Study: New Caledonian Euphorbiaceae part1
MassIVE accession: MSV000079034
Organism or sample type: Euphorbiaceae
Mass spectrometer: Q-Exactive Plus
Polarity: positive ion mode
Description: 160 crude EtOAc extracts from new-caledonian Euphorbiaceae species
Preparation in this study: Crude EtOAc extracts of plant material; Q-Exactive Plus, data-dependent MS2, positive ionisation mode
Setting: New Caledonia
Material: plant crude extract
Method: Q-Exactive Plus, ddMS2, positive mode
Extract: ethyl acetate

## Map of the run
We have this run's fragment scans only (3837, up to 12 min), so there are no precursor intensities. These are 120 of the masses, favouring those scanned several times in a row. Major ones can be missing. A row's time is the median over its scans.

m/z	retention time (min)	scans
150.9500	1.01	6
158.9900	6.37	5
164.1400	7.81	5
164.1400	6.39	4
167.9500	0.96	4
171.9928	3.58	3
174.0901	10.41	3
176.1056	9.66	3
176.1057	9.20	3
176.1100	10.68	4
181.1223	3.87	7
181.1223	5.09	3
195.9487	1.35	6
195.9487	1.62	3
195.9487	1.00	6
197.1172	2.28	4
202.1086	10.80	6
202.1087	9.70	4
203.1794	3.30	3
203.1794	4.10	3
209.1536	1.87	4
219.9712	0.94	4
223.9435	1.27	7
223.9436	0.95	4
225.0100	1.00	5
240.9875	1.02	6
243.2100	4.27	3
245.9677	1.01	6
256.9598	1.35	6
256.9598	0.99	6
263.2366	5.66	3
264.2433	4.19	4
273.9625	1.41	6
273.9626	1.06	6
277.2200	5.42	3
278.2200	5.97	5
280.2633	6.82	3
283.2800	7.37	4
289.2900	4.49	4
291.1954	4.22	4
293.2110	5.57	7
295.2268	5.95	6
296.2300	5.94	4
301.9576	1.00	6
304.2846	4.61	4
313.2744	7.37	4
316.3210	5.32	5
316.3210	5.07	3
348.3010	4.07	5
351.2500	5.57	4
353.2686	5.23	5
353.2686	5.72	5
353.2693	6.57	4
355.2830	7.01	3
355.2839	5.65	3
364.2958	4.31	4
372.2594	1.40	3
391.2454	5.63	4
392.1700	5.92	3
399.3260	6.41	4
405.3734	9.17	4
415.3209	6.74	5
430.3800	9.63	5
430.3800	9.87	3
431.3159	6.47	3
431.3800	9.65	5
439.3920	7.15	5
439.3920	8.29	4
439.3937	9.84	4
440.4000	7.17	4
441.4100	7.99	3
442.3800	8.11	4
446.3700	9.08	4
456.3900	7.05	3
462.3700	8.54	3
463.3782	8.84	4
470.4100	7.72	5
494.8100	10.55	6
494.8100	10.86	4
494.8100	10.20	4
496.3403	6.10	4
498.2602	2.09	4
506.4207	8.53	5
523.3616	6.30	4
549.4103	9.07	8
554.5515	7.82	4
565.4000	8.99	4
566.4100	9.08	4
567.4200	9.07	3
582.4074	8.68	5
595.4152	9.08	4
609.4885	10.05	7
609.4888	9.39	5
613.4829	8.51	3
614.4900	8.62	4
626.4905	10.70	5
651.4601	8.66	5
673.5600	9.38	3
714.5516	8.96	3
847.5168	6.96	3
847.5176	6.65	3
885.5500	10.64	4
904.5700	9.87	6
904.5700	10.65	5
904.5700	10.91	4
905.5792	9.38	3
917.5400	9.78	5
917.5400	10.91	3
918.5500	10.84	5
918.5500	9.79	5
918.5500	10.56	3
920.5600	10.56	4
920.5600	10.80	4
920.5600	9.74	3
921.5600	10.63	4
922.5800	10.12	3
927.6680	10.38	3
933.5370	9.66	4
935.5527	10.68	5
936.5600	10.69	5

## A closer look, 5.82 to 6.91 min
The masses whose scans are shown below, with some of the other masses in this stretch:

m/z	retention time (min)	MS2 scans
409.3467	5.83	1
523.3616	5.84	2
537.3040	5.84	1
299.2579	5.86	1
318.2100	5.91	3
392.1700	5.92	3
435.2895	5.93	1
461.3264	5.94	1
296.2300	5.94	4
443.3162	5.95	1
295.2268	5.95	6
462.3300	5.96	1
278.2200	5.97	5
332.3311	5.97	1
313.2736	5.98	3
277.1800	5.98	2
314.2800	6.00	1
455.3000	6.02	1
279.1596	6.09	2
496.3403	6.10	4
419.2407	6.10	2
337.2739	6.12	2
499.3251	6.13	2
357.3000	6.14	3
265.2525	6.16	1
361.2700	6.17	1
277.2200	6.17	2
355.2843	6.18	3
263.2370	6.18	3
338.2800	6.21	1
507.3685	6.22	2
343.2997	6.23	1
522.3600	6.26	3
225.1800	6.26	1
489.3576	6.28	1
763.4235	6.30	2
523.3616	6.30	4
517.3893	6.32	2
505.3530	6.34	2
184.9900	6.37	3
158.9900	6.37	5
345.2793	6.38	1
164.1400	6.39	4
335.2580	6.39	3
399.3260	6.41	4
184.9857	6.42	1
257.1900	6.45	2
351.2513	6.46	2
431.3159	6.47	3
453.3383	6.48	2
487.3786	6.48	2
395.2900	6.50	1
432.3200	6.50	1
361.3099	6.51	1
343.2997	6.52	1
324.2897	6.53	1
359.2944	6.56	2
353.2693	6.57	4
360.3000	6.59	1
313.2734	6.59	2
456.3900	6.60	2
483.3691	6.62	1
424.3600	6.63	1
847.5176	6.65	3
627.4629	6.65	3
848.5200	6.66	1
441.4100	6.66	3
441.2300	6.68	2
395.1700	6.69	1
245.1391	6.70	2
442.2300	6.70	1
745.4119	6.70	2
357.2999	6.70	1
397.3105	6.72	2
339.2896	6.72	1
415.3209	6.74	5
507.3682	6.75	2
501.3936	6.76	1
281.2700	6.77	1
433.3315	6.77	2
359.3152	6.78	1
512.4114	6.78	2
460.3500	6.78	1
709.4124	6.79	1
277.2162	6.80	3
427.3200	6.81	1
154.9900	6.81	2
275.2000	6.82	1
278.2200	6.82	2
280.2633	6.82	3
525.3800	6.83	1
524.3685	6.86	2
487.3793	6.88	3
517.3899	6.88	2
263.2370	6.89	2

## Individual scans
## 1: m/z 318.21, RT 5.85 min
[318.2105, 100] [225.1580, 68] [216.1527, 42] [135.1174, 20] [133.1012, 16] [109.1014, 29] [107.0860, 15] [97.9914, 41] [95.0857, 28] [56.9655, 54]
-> Small ions: 109.1014 C8H13+, 107.0860 C8H11+, 95.0857 C7H11+. No confident formula. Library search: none.

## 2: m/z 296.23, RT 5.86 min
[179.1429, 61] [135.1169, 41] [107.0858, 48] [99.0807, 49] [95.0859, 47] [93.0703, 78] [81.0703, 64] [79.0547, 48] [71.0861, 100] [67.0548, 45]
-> Tentatively the lipid FA 18:3;O (C18H30O3, [M+H]+). What was isolated is the M+1 isotope of that ion.

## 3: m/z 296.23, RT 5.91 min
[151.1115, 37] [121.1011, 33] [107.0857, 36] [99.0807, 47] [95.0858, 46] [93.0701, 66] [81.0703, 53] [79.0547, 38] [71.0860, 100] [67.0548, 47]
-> Tentatively the lipid FA 18:3;O (C18H30O3, [M+H]+). What was isolated is the M+1 isotope of that ion.

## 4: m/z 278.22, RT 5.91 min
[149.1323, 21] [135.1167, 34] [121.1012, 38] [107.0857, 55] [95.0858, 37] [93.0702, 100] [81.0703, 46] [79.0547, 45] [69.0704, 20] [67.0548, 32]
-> Ion formula probably C18H29O2+. What was isolated is the M+1 isotope of that ion.

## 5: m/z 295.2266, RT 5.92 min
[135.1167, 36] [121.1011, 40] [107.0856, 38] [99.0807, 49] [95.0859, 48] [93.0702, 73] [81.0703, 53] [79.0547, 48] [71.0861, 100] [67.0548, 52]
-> [M+H]+ of FA 18:3;O, C18H30O3; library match, given at the level the spectrum supports. Belongs to fatty acid.
Annotated peaks: 67.0548: C5H7+ | 71.0861: C5H11+ | 79.0547: C6H7+ | 81.0703: C6H9+ | 93.0702: C7H9+ | 95.0859: C7H11+ | 99.0807: C6H11O+ | 107.0856: C8H11+

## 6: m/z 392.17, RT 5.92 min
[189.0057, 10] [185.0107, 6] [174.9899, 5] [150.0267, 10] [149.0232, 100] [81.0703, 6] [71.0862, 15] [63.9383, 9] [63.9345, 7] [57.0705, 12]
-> Likely metal adduct ion. A better scan would help confirm this.

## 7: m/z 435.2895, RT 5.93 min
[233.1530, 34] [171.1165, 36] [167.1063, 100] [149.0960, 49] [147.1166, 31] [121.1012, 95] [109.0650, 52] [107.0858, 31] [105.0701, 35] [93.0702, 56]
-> Small ions: 171.1165 C13H15+, 109.0650 C7H9O+, 107.0858 C8H11+, 105.0701 C8H9+, 93.0702 C7H9+. No confident formula. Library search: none.

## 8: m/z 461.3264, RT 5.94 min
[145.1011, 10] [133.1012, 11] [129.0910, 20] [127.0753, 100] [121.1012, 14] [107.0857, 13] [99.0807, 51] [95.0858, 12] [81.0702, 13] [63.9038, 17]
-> Small ions: 145.1011 C11H13+, 129.0910 C7H13O2+, 127.0753 C7H11O2+, 107.0857 C8H11+, 99.0807 C6H11O+, 95.0858 C7H11+, 81.0702 C6H9+. No confident formula. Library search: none.

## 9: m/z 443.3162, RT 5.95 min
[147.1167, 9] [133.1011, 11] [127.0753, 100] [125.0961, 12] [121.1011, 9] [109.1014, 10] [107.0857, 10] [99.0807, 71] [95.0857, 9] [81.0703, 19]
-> Small ions: 127.0753 C7H11O2+, 125.0961 C8H13O+, 109.1014 C8H13+, 107.0857 C8H11+, 99.0807 C6H11O+, 95.0857 C7H11+, 81.0703 C6H9+. No confident formula. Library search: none.

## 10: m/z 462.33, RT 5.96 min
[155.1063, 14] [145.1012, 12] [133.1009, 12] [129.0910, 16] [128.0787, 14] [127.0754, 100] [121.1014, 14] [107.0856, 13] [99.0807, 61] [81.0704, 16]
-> Small ions: 145.1012 C11H13+, 129.0910 C7H13O2+, 127.0754 C7H11O2+, 107.0856 C8H11+, 99.0807 C6H11O+, 81.0704 C6H9+. No confident formula. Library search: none.

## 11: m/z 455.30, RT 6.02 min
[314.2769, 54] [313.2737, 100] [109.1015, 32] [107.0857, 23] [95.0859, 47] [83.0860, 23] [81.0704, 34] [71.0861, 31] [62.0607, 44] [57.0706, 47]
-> Small ions: 109.1015 C8H13+, 107.0857 C8H11+, 95.0859 C7H11+, 83.0860 C6H11+, 81.0704 C6H9+, 71.0861 C5H11+, 62.0607 C2H8NO+, 57.0706 C4H9+. No confident formula. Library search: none.

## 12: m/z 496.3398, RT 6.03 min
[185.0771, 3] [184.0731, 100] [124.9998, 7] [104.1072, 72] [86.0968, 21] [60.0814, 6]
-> lysophosphatidylcholine; LPC 16:0; C24H50NO7P; [M+H]+.
Annotated peaks: 60.0814: C3H10N+ | 86.0968: C5H12N+ | 104.1072: C5H14NO+ | 124.9998: C2H6O4P+ | 184.0731: C5H15NO4P+

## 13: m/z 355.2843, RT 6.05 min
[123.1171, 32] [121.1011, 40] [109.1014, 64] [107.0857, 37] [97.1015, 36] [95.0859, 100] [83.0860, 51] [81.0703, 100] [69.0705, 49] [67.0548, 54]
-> C21H38O4, [M+H]+: MG 18:2 or an isomer (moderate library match). (monoacylglycerol).
Annotated peaks: 81.0703: C6H9+ | 83.0860: C6H11+ | 95.0859: C7H11+ | 97.1015: C7H13+ | 107.0857: C8H11+ | 109.1014: C8H13+

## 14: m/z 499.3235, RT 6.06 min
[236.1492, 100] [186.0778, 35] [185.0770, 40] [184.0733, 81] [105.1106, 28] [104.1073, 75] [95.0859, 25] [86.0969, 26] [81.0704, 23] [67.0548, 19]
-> Small ions: 104.1073 C5H14NO+, 95.0859 C7H11+, 86.0969 C5H12N+, 81.0704 C6H9+, 67.0548 C5H7+. No confident formula. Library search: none.

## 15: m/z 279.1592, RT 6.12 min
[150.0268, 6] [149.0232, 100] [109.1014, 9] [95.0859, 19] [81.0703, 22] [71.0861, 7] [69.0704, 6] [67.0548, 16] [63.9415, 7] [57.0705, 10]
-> C16H22O4, [M+H]+: Dibutyl phthalate or an isomer (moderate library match). CCCCOC(=O)c1ccccc1C(=O)OCCCC.
Annotated peaks: 67.0548: C5H7+ | 69.0704: C5H9+ | 81.0703: C6H9+ | 95.0859: C7H11+ | 109.1014: C8H13+ | 149.0232: C8H5O3+

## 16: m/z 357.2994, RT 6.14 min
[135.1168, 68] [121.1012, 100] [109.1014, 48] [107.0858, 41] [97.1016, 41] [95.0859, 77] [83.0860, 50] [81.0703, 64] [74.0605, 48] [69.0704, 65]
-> C21H40O4, seen as [M+H]+: MG 18:1.
Annotated peaks: 69.0704: C5H9+ | 81.0703: C6H9+ | 83.0860: C6H11+ | 95.0859: C7H11+ | 97.1016: C7H13+ | 107.0858: C8H11+ | 109.1014: C8H13+

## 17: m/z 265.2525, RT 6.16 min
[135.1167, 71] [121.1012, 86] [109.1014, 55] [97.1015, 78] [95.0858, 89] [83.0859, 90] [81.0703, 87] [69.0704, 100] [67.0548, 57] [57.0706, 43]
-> Lipid FA 18:1 (C18H34O2, [M+H-H2O]+), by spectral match.
Annotated peaks: 57.0706: C4H9+ | 67.0548: C5H7+ | 69.0704: C5H9+ | 81.0703: C6H9+ | 83.0859: C6H11+ | 95.0858: C7H11+ | 97.1015: C7H13+ | 109.1014: C8H13+

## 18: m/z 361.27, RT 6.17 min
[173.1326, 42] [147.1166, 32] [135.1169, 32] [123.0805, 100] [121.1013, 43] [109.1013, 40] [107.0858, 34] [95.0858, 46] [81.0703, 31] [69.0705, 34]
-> Small ions: 123.0805 C8H11O+, 109.1013 C8H13+, 107.0858 C8H11+, 95.0858 C7H11+, 81.0703 C6H9+, 69.0705 C5H9+. No confident formula. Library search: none.

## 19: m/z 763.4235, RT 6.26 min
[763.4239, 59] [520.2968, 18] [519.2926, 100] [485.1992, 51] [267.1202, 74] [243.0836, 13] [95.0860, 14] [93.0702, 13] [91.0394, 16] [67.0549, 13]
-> Small ions: 95.0860 C7H11+, 93.0702 C7H9+, 91.0394 C3H7O3+, 67.0549 C5H7+. No confident formula. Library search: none.

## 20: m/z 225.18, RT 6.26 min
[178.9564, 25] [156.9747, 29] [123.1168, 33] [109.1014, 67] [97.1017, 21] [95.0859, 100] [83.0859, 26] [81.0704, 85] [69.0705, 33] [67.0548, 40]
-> No confident formula. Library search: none.

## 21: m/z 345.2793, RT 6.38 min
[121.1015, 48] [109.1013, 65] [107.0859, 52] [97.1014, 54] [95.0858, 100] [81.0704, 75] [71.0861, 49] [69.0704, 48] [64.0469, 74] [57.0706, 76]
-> Small ions: 109.1013 C8H13+, 107.0859 C8H11+, 97.1014 C7H13+, 95.0858 C7H11+, 81.0704 C6H9+, 71.0861 C5H11+, 69.0704 C5H9+, 57.0706 C4H9+. No confident formula. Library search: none.

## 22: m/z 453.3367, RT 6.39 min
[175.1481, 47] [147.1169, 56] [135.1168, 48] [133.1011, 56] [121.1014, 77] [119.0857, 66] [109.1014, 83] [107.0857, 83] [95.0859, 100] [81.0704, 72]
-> C30H46O4, seen as [M+H-H2O]+. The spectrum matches enoxolone, CC1(C(=O)O)CCC2(C)CCC3(C)C(=CC(=O)C4C5(C)CCC(O)C(C)(C)C5CCC43C)C2C1 (MSI level 2). (Prenol lipids).
Annotated peaks: 81.0704: C6H9+ | 95.0859: C7H11+ | 107.0857: C8H11+ | 109.1014: C8H13+ | 119.0857: C9H11+ | 175.1481: C13H19+

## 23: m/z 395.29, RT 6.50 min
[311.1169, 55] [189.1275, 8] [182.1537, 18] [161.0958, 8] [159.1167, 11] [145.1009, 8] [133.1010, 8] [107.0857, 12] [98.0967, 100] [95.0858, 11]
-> Small ions: 159.1167 C12H15+, 145.1009 C11H13+, 107.0857 C8H11+, 98.0967 C6H12N+, 95.0858 C7H11+. No confident formula. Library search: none.

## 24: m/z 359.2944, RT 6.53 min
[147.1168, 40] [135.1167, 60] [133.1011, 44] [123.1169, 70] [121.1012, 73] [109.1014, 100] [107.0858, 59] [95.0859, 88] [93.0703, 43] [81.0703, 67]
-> C24H40O3, seen as [M+H-H2O]+. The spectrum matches Lithocholic acid, CC(CCC(=O)O)C1CCC2C3CCC4CC(O)CCC4(C)C3CCC12C (MSI level 2). Class: Steroids and steroid derivatives.
Annotated peaks: 81.0703: C6H9+ | 93.0703: C7H9+ | 95.0859: C7H11+ | 107.0858: C8H11+ | 109.1014: C8H13+

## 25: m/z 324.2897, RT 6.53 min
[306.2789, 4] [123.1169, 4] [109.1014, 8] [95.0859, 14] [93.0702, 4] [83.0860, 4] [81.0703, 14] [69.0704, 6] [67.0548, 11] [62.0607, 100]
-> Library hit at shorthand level: NAE 18:2 | C20H37NO2 | [M+H]+. Belongs to N-acylethanolamine.
Annotated peaks: 62.0607: C2H8NO+ | 67.0548: C5H7+ | 69.0704: C5H9+ | 81.0703: C6H9+ | 83.0860: C6H11+ | 93.0702: C7H9+ | 95.0859: C7H11+ | 109.1014: C8H13+ | 306.2789: C20H36NO+ (loss of H2O)

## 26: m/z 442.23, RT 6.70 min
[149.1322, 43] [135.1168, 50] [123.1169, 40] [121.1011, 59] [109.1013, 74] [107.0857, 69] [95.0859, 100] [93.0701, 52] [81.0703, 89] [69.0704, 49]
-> Small ions: 149.1322 C11H17+, 109.1013 C8H13+, 107.0857 C8H11+, 95.0859 C7H11+, 93.0701 C7H9+, 81.0703 C6H9+, 69.0704 C5H9+. No confident formula. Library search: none.

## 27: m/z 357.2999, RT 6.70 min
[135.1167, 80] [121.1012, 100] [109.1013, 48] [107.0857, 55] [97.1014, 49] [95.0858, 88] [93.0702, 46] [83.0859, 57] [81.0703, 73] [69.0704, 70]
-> MG 18:1, C21H40O4, [M+H]+ (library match). Class: monoacylglycerol.
Annotated peaks: 69.0704: C5H9+ | 81.0703: C6H9+ | 83.0859: C6H11+ | 93.0702: C7H9+ | 95.0858: C7H11+ | 97.1014: C7H13+ | 107.0857: C8H11+ | 109.1013: C8H13+

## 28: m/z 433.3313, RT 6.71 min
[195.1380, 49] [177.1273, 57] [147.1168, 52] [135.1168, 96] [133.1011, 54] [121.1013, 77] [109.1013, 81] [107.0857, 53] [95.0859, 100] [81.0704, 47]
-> Small ions: 109.1013 C8H13+, 107.0857 C8H11+, 95.0859 C7H11+, 81.0704 C6H9+. No confident formula. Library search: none.

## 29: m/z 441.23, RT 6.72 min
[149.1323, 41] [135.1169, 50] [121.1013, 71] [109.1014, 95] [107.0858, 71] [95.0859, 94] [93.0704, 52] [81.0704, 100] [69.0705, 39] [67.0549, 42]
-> Small ions: 149.1323 C11H17+, 109.1014 C8H13+, 107.0858 C8H11+, 95.0859 C7H11+, 93.0704 C7H9+, 81.0704 C6H9+, 69.0705 C5H9+, 67.0549 C5H7+. No confident formula. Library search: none.

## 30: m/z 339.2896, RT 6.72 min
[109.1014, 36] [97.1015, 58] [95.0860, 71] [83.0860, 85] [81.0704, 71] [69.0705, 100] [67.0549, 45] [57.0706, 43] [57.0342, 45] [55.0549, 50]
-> Comes out with scan 27, and the two masses fit one molecule, C21H40O4, as [M+H]+ there and [M+H-H2O]+ here. MG 18:1, C21H40O4, [M+H-H2O]+ (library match).
Annotated peaks: 55.0549: C4H7+ | 57.0342: C3H5O+ | 57.0706: C4H9+ | 67.0549: C5H7+ | 69.0705: C5H9+ | 81.0704: C6H9+ | 83.0860: C6H11+ | 95.0860: C7H11+ | 97.1015: C7H13+ | 109.1014: C8H13+

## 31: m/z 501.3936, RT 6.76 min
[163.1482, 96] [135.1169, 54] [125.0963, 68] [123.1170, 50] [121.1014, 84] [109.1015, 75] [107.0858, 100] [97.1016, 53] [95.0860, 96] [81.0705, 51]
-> Small ions: 163.1482 C12H19+, 125.0963 C8H13O+, 109.1015 C8H13+, 107.0858 C8H11+, 97.1016 C7H13+, 95.0860 C7H11+, 81.0705 C6H9+. No confident formula. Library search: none.

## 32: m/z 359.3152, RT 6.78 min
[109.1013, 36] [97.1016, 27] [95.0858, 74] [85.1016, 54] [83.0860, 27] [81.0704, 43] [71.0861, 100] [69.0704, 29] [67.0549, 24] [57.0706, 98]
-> [M+H]+ of MG 18:0, C21H42O4; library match, given at the level the spectrum supports. Class: monoacylglycerol.
Annotated peaks: 57.0706: C4H9+ | 67.0549: C5H7+ | 69.0704: C5H9+ | 71.0861: C5H11+ | 81.0704: C6H9+ | 83.0860: C6H11+ | 85.1016: C6H13+ | 95.0858: C7H11+ | 97.1016: C7H13+ | 109.1013: C8H13+

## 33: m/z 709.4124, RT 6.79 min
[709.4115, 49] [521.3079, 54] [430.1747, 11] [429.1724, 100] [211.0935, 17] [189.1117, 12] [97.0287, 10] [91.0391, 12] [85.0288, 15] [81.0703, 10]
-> Small ions: 97.0287 C5H5O2+, 91.0391 C3H7O3+, 85.0288 C4H5O2+, 81.0703 C6H9+. No confident formula. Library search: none.

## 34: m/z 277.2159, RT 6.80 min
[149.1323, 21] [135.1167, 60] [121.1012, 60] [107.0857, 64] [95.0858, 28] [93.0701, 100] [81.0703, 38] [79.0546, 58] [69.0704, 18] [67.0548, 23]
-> [M+H-H2O]+ of FA 18:3;O, C18H30O3; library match, given at the level the spectrum supports. Class: fatty acid.
Annotated peaks: 67.0548: C5H7+ | 69.0704: C5H9+ | 79.0546: C6H7+ | 81.0703: C6H9+ | 93.0701: C7H9+ | 95.0858: C7H11+ | 107.0857: C8H11+ | 149.1323: C11H17+

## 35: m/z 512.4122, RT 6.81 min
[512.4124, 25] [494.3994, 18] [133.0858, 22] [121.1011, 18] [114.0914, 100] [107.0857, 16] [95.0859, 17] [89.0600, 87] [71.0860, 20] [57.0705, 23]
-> Small ions: 114.0914 C6H12NO+, 107.0857 C8H11+, 95.0859 C7H11+, 89.0600 C4H9O2+, 71.0860 C5H11+, 57.0705 C4H9+. No confident formula. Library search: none.

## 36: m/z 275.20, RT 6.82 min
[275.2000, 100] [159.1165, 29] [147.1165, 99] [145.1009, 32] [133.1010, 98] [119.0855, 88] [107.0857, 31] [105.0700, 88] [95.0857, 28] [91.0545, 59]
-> FA 18:4;O, C18H28O3, [M+H-H2O]+ (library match). Only the carbons, unsaturation and extra oxygens of the chain are known.
Annotated peaks: 91.0545: C7H7+ | 95.0857: C7H11+ | 105.0700: C8H9+ | 107.0857: C8H11+ | 119.0855: C9H11+ | 145.1009: C11H13+ | 159.1165: C12H15+ | 275.2000: precursor

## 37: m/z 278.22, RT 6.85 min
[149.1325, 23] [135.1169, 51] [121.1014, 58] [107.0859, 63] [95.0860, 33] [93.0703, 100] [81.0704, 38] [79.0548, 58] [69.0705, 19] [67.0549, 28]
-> Tentatively the lipid FA 18:3;O (C18H30O3, [M+H-H2O]+). What was isolated is the M+1 isotope of that ion.

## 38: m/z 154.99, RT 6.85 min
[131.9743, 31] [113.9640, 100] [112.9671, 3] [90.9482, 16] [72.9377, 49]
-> Likely inorganic or metal-containing ion.

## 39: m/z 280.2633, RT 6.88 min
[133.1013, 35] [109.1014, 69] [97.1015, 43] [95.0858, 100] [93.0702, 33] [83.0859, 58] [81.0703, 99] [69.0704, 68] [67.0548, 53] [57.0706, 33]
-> Small ions: 109.1014 C8H13+, 97.1015 C7H13+, 95.0858 C7H11+, 93.0702 C7H9+, 83.0859 C6H11+, 81.0703 C6H9+, 69.0704 C5H9+, 67.0548 C5H7+, 57.0706 C4H9+. No confident formula. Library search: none.

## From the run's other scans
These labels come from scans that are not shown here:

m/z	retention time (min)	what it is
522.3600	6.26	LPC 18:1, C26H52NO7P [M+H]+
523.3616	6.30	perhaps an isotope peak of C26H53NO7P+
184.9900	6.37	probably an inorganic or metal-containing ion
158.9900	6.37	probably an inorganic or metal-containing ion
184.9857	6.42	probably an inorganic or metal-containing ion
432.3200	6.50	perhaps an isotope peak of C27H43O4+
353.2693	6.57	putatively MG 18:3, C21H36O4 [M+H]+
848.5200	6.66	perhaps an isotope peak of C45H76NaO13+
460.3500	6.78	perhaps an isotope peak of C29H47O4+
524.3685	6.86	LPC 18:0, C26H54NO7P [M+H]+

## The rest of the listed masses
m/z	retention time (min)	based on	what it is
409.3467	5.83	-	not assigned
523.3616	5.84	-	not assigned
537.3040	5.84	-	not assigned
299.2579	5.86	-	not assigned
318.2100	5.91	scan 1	not assigned
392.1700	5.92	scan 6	probably a metal adduct ion
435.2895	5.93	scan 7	not assigned
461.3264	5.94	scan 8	not assigned
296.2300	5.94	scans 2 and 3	perhaps an isotope peak of C18H31O3+
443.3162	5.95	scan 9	not assigned
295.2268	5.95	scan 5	putatively FA 18:3;O, C18H30O3 [M+H]+
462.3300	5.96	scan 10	not assigned
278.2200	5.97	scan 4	perhaps an isotope peak of C18H29O2+
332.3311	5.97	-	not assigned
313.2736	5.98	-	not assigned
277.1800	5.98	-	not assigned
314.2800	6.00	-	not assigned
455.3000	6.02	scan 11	not assigned
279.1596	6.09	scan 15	tentatively Dibutyl phthalate or an isomer, C16H22O4 [M+H]+, usually a lab contaminant
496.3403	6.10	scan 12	LPC 16:0, C24H50NO7P [M+H]+
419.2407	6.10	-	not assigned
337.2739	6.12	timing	probably [M+H-H2O]+ of the molecule that gives 355.2843 (tentatively MG 18:2 or an isomer)
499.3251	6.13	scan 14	not assigned
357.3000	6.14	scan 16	putatively MG 18:1, C21H40O4 [M+H]+
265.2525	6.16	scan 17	putatively FA 18:1, C18H34O2 [M+H-H2O]+
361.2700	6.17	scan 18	not assigned
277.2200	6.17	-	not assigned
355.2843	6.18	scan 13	tentatively MG 18:2 or an isomer, C21H38O4 [M+H]+
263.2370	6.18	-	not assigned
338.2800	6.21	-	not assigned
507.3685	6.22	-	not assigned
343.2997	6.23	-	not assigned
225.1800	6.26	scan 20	not assigned
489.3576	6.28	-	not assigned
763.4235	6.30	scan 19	not assigned
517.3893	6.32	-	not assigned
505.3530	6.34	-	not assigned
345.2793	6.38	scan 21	not assigned
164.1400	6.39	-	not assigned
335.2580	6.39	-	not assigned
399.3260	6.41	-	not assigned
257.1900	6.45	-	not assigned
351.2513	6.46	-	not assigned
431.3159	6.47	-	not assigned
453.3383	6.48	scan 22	putatively enoxolone, C30H46O4 [M+H-H2O]+
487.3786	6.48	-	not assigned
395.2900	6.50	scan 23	not assigned
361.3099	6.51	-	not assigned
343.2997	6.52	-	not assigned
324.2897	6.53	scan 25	putatively NAE 18:2, C20H37NO2 [M+H]+
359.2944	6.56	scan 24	putatively Lithocholic acid, C24H40O3 [M+H-H2O]+
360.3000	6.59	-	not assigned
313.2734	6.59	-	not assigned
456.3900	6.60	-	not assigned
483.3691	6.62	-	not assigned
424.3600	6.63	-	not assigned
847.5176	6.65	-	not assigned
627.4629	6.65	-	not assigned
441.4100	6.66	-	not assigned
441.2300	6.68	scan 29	not assigned
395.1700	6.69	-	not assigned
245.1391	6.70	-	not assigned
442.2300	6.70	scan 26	not assigned
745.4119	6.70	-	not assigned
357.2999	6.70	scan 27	putatively MG 18:1, C21H40O4 [M+H]+
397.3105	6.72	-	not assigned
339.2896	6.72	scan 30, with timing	probably [M+H-H2O]+ of the molecule that gives 357.2999 (putatively MG 18:1)
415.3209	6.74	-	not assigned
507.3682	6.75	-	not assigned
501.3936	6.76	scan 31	not assigned
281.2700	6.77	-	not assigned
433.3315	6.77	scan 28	not assigned
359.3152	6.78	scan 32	putatively MG 18:0, C21H42O4 [M+H]+
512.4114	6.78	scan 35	not assigned
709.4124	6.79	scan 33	not assigned
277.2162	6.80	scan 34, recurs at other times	putatively FA 18:3;O, C18H30O3 [M+H-H2O]+ (perhaps background, or a peak's tail)
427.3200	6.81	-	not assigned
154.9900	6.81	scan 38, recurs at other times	probably an inorganic or metal-containing ion (perhaps background, or a peak's tail)
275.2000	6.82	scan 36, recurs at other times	putatively FA 18:4;O, C18H28O3 [M+H-H2O]+ (perhaps background, or a peak's tail)
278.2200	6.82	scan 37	perhaps an isotope peak of C18H29O2+
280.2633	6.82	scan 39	not assigned
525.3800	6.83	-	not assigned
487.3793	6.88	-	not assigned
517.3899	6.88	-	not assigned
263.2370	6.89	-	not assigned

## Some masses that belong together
- At 6.18 min, 2 masses probably come from one molecule, tentatively MG 18:2 or an isomer (C21H38O4): 355.2843 [M+H]+ and 337.2739 [M+H-H2O]+.
- At 6.70 min, 2 masses probably come from one molecule, putatively MG 18:1 (C21H40O4): 357.2999 [M+H]+ and 339.2896 [M+H-H2O]+.